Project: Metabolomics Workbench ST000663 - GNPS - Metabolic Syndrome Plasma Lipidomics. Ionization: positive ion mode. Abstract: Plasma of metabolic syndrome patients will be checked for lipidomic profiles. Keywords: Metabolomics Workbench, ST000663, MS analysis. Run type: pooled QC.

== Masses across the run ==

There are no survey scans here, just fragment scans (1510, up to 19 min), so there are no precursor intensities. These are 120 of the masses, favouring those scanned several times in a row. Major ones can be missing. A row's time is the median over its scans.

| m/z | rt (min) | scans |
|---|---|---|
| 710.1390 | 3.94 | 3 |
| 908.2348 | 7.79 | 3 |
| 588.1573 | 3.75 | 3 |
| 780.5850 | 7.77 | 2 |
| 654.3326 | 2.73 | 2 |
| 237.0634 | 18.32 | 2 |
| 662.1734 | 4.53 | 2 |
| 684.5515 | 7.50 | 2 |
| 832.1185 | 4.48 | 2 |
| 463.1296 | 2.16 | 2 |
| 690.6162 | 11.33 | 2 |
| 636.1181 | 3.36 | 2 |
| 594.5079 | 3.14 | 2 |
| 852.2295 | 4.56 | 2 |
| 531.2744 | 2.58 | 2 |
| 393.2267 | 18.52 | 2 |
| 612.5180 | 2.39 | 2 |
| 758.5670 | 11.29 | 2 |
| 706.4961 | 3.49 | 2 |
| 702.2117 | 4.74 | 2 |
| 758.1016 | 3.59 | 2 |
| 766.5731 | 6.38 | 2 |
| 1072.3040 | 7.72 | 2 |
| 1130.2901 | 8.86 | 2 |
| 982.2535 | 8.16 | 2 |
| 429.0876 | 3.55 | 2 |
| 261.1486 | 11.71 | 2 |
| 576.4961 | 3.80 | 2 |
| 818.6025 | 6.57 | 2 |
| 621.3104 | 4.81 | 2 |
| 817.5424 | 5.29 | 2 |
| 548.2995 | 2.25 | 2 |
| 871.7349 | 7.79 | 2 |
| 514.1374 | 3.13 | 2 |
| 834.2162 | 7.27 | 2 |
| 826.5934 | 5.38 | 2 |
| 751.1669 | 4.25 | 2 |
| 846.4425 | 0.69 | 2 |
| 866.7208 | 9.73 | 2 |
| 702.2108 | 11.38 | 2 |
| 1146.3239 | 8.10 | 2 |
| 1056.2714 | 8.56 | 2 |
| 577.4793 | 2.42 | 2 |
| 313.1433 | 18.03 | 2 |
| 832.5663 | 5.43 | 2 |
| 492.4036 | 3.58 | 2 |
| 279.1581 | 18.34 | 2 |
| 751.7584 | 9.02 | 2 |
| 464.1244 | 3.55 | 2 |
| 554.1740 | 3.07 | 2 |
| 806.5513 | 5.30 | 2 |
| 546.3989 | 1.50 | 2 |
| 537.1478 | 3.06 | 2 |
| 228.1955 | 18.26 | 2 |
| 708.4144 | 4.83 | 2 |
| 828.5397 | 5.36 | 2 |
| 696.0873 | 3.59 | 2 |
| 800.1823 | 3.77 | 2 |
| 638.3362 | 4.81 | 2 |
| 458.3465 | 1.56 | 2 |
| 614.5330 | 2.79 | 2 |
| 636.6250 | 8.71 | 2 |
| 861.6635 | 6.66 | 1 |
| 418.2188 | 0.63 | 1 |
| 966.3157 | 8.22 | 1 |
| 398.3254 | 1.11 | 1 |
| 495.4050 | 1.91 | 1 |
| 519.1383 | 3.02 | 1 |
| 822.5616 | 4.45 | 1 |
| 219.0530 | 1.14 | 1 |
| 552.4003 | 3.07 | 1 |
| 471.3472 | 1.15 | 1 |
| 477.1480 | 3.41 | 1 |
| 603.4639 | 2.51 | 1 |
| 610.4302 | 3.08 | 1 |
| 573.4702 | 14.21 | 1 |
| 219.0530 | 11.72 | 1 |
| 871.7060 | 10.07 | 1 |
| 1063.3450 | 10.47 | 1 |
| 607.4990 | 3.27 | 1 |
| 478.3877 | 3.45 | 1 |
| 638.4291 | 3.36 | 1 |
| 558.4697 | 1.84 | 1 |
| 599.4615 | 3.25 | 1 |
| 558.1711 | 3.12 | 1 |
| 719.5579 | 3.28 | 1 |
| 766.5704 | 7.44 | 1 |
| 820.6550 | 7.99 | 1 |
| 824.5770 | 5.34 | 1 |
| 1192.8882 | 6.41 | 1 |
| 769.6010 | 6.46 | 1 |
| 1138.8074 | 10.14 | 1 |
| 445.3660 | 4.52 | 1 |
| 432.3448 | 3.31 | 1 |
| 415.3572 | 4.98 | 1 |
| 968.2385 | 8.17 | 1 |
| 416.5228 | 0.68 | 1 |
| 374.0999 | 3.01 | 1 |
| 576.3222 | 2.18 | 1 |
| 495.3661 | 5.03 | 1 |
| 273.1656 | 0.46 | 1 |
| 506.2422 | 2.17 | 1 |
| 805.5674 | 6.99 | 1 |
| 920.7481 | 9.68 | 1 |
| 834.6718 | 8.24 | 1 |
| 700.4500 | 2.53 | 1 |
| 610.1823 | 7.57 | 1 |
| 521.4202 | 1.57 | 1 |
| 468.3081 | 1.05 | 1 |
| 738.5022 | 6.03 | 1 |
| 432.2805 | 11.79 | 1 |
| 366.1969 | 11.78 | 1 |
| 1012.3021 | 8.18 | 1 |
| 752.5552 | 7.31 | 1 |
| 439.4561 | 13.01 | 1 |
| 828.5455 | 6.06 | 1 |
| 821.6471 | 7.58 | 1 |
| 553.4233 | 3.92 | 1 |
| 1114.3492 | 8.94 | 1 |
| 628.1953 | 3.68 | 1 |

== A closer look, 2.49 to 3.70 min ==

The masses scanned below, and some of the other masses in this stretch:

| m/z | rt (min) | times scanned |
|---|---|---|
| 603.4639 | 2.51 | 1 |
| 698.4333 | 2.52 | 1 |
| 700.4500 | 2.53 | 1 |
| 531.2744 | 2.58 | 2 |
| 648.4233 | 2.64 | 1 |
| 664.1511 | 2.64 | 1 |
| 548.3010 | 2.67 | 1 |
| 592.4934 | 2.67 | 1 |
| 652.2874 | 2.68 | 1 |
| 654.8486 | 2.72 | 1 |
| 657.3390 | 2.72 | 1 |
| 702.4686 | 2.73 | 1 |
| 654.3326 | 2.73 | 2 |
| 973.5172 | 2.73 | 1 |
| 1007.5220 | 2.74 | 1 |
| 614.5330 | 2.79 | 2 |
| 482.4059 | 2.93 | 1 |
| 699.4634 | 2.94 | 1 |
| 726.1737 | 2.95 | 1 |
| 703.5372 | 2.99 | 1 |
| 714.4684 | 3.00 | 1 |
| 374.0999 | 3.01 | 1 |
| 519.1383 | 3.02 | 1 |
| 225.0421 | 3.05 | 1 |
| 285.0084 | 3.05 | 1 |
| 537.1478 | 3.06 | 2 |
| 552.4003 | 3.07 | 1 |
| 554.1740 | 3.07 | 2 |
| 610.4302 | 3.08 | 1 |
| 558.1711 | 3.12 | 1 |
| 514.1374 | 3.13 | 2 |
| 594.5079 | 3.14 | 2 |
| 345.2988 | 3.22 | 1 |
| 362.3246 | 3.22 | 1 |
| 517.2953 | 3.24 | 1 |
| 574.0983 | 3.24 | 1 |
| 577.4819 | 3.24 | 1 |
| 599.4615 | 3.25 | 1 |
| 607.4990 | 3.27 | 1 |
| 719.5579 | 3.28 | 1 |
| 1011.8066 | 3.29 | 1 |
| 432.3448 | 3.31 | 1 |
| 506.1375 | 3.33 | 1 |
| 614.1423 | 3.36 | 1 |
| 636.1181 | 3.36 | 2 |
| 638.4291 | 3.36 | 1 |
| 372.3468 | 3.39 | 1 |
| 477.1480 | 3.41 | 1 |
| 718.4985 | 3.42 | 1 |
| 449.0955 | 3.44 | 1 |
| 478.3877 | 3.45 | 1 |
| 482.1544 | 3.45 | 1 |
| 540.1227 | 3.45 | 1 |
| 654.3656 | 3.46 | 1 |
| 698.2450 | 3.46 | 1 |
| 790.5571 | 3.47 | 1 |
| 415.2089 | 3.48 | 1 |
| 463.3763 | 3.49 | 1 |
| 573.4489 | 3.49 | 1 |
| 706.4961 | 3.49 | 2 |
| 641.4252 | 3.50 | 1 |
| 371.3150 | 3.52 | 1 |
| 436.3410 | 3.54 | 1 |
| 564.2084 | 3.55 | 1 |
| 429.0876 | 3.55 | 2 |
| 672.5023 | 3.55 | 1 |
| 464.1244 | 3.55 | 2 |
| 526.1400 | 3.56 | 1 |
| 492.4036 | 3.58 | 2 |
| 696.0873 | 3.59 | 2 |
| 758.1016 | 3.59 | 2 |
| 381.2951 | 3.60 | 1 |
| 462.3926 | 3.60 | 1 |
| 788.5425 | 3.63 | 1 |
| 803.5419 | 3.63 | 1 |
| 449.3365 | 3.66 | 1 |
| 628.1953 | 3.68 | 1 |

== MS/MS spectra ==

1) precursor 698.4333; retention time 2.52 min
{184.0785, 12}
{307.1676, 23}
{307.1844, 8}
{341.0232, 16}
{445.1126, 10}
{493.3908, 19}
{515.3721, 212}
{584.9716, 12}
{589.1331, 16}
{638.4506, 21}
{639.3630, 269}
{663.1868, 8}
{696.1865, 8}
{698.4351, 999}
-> Best ion formula, uncertain: C35H66NNaO9P+. Confidence 0.72.
Annotated peaks: 698.4351 = C35H66NNaO9P+ (precursor); 639.3630 = C32H57NaO9P+ (loss of C3H9N)

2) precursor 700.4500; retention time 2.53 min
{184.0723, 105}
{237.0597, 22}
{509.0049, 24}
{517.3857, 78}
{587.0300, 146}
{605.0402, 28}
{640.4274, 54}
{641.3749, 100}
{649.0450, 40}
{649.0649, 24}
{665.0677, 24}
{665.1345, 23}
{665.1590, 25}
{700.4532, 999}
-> Precursor loses C3H9N to 641.3749, C2H4O2 to 640.4274. No confident formula. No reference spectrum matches.

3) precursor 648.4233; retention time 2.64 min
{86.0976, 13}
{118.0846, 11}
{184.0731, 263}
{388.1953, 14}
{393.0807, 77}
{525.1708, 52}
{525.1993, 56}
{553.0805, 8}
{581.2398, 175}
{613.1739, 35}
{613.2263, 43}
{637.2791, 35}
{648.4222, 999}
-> Best ion formula, uncertain: C33H63NO9P+.

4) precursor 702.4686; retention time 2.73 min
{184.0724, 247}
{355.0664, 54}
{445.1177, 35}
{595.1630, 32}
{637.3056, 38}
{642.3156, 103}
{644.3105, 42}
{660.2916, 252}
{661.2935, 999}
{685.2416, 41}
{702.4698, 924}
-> Best ion formula, uncertain: C37H69NO9P+. Much of the strong signal is not assigned to this ion.

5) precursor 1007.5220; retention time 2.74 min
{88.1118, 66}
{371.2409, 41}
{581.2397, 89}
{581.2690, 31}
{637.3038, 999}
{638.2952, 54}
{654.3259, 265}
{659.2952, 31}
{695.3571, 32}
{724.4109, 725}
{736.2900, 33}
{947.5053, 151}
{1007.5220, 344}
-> Precursor loses C2H4O2 to 947.5053. By mass alone: 88.1118 C5H14N+. No confident formula. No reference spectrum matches.

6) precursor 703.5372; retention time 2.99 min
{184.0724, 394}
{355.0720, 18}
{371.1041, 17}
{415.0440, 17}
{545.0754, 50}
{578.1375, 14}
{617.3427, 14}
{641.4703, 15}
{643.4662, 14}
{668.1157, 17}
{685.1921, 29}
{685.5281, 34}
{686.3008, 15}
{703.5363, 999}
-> Best ion formula, uncertain: C38H76N2O7P+. Confidence 0.76.
Annotated peaks: 703.5363 = C38H76N2O7P+ (precursor); 685.5281 = C38H74N2O6P+ (loss of H2O); 184.0724 = C5H15NO4P+

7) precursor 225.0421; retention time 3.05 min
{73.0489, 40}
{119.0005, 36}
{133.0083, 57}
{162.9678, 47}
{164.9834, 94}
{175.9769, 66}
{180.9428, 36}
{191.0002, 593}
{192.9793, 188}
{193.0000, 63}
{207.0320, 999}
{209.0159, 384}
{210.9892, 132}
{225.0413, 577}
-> Reads as siloxane background ion. A better scan would help confirm this. Confidence 0.93.

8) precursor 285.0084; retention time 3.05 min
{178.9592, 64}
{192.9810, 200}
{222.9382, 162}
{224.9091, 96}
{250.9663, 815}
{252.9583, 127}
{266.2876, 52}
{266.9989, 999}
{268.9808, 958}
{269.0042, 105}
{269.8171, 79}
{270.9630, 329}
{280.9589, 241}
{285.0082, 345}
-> Reads as inorganic or metal-containing ion. Confidence 0.80.

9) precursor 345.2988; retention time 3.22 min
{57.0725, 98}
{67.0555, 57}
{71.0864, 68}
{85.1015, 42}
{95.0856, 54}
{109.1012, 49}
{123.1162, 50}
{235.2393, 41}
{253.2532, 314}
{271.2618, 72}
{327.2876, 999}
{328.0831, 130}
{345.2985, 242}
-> The ion is C20H41O4+. Confidence 1.00.
Annotated peaks: 345.2985 = C20H41O4+ (precursor); 327.2876 = C20H39O3+ (loss of H2O); 271.2618 = C17H35O2+ (loss of C3H6O2); 253.2532 = C17H33O+ (loss of C3H8O3); 123.1162 = C9H15+; 109.1012 = C8H13+; 95.0856 = C7H11+; 85.1015 = C6H13+; 71.0864 = C5H11+

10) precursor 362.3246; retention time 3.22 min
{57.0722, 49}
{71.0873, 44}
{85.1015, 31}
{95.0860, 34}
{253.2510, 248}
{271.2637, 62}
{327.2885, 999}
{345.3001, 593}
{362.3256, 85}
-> Probably MG 17:0, C20H40O4, as [M+NH4]+. Confidence 0.83.
Annotated peaks: 362.3256 = C20H44NO4+ (precursor); 345.3001 = C20H41O4+ (loss of NH3); 327.2885 = C20H39O3+ (loss of H2O + NH3); 271.2637 = C17H35O2+ (loss of C3H9NO2); 253.2510 = C17H33O+

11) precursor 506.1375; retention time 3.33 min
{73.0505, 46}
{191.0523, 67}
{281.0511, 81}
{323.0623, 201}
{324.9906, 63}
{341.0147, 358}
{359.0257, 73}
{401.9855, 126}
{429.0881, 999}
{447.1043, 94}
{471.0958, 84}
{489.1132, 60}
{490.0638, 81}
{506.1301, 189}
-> No confident formula. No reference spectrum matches.

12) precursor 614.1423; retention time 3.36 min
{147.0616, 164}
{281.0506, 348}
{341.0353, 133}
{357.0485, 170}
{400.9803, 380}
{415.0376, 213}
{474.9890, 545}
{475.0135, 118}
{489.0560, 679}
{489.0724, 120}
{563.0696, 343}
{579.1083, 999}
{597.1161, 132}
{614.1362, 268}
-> Precursor loses NH3 to 597.1161, H2O + NH3 to 579.1083. No confident formula. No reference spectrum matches.

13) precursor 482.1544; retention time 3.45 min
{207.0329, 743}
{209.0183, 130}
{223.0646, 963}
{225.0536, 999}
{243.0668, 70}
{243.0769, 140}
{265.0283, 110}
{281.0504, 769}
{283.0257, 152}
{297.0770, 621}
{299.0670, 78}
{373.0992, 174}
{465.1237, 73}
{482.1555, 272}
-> Reads as siloxane background ion. Confidence 0.95.

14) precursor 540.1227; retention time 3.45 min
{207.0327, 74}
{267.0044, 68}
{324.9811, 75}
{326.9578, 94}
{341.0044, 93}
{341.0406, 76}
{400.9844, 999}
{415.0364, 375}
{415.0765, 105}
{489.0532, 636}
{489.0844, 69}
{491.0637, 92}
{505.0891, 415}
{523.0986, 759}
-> Precursor loses NH3 to 523.0986, H2O + NH3 to 505.0891. No confident formula. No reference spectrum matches.

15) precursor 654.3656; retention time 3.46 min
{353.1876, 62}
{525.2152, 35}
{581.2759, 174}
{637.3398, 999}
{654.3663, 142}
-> Precursor loses NH3 to 637.3398. Candidate ion formulas, none certain: C34H56NO9S+ 0.17; C37H52NO9+ 0.13. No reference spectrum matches.

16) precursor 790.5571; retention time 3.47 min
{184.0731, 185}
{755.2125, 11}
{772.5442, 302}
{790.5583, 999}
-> Best ion formula, uncertain: C42H81NO10P+. Confidence 0.72.
Annotated peaks: 790.5583 = C42H81NO10P+ (precursor); 772.5442 = C42H79NO9P+ (loss of H2O); 184.0731 = C5H15NO4P+

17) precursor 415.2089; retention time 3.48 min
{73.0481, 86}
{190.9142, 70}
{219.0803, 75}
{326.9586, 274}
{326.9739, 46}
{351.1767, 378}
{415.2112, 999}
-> Best ion formula, uncertain: C22H32NaO6+.

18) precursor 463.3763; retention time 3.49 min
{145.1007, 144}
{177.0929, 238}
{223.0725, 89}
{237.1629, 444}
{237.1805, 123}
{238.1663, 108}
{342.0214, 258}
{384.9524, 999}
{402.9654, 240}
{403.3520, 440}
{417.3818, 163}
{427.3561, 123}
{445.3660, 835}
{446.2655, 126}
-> Precursor loses H2O to 445.3660, 2 H2O to 427.3561. By mass alone: 145.1007 C11H13+. No confident formula. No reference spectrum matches.

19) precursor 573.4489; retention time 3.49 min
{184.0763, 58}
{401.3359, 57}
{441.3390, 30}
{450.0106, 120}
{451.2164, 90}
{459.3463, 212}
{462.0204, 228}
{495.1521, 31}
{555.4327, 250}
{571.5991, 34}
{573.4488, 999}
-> Best ion formula, uncertain: C36H61O5+. A better scan would help confirm this.

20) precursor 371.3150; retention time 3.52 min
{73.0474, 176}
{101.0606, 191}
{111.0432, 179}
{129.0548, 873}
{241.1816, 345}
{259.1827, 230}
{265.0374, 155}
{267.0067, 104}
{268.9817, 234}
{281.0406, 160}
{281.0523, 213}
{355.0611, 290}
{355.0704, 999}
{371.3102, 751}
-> By mass alone: 101.0606 C5H9O2+. No confident formula. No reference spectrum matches.

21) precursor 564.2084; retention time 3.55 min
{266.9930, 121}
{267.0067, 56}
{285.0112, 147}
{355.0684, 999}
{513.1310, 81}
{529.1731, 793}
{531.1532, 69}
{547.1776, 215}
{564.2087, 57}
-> Reads as siloxane background ion. Confidence 0.95.

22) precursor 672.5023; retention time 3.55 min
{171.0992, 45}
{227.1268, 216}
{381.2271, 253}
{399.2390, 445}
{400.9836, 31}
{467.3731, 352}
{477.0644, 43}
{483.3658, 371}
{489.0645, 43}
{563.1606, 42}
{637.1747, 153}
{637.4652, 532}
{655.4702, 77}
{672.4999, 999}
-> Best ion formula, uncertain: C37H70NO9+.
Annotated peaks: 672.4999 = C37H70NO9+ (precursor); 637.4652 = C37H65O8+ (loss of H2O + NH3); 483.3658 = C28H51O6+ (loss of C9H19NO3); 467.3731 = C28H51O5+; 399.2390 = C21H35O7+; 227.1268 = C12H19O4+

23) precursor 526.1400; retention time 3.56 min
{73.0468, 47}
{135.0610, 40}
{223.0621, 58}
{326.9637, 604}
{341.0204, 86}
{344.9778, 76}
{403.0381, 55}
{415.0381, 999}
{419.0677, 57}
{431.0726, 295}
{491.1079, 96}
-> Reads as siloxane background ion. Confidence 0.95.

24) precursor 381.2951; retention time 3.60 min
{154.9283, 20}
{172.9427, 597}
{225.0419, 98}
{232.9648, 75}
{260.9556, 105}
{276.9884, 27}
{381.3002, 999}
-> Best ion formula, uncertain: C21H42NaO4+. This ion alone may not settle the call.

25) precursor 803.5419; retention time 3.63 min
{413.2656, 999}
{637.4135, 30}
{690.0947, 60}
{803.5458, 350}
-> Best ion formula, uncertain: C48H76NaO8+. Confidence 0.77. Class: Steroids and steroid derivatives.

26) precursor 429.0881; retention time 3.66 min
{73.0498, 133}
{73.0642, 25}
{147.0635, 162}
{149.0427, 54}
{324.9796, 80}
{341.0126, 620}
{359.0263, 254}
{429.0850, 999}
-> Reads as siloxane background ion. Confidence 0.95.

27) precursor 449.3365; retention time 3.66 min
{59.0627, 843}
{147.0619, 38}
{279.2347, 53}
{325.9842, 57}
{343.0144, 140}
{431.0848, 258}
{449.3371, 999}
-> The ion is C26H45N2O4+. This ion alone may not settle the call. Much of the strong signal is not assigned to this ion.

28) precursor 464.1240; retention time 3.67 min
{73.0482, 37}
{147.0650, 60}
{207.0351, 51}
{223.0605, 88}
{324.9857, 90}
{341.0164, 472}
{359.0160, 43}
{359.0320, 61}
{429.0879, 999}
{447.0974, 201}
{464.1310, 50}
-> Reads as siloxane background ion. Confidence 0.95.

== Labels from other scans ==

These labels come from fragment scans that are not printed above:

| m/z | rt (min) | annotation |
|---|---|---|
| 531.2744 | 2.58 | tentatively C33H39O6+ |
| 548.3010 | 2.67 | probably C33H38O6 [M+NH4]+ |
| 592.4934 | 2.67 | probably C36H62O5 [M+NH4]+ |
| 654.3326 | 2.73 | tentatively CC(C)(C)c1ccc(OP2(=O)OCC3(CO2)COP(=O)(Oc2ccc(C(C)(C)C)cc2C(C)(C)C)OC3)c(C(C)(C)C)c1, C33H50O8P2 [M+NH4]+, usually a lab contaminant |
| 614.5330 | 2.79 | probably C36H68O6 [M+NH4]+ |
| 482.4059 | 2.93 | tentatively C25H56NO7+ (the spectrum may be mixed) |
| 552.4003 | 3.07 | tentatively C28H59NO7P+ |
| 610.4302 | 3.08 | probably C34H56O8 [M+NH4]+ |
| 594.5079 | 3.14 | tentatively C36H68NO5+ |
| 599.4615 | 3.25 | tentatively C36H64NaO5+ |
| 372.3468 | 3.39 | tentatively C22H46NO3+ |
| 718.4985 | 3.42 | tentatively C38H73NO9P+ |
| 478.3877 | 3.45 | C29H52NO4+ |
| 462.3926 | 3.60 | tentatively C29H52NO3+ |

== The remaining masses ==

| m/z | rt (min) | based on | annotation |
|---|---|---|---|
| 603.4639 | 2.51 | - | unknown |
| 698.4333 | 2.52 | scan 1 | tentatively C35H66NNaO9P+ |
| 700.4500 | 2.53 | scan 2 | unknown |
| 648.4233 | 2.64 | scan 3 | tentatively C33H63NO9P+ |
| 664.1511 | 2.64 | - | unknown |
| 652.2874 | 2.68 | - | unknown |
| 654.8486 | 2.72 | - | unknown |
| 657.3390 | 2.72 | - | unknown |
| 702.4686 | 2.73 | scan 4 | tentatively C37H69NO9P+ (the spectrum may be mixed) |
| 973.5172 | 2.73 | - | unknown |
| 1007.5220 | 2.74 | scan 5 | unknown |
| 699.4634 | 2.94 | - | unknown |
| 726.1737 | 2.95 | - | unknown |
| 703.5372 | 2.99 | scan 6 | tentatively C38H76N2O7P+ |
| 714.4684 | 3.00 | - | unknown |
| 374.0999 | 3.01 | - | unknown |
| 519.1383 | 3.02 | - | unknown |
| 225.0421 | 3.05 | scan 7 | probably a siloxane background ion |
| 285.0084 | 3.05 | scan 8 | probably an inorganic or metal-containing ion |
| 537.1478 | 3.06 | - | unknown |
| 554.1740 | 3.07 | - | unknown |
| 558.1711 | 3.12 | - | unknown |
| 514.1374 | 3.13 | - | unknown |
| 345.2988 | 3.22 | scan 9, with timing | probably [M+H]+ of the molecule that gives 362.3246 (likely MG 17:0) |
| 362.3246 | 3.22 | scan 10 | likely MG 17:0, C20H40O4 [M+NH4]+ |
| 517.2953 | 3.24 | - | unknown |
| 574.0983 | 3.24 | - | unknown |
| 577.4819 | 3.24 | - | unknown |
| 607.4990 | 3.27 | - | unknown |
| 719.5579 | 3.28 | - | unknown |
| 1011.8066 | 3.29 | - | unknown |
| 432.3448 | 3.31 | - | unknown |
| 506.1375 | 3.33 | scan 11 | unknown |
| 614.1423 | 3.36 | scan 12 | unknown |
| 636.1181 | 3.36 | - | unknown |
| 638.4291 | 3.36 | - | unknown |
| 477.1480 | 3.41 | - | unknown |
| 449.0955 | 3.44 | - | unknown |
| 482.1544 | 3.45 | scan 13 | probably a siloxane background ion |
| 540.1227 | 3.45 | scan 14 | unknown |
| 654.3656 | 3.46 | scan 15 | unknown |
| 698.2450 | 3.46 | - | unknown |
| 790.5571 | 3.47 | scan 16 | tentatively C42H81NO10P+ |
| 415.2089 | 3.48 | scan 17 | tentatively C22H32NaO6+ |
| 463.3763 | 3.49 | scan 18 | unknown |
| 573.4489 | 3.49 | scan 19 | tentatively C36H61O5+ |
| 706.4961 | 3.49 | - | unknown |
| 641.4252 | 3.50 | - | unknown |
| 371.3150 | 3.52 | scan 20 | unknown |
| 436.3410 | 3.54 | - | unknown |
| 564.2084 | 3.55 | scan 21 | probably a siloxane background ion |
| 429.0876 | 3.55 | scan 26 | probably a siloxane background ion |
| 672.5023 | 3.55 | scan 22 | tentatively C37H70NO9+ |
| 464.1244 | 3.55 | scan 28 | probably a siloxane background ion |
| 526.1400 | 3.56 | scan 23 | probably a siloxane background ion |
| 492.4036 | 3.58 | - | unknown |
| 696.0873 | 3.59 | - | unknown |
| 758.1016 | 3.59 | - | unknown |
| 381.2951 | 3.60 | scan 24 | tentatively C21H42NaO4+ |
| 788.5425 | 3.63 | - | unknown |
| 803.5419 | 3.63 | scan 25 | tentatively C48H76NaO8+ |
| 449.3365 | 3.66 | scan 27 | probably C26H45N2O4+ (the spectrum may be mixed) |
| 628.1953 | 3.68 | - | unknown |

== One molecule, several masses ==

- At 3.22 min, 2 masses probably come from one molecule, likely MG 17:0 (C20H40O4): 362.3246 [M+NH4]+ and 345.2988 [M+H]+.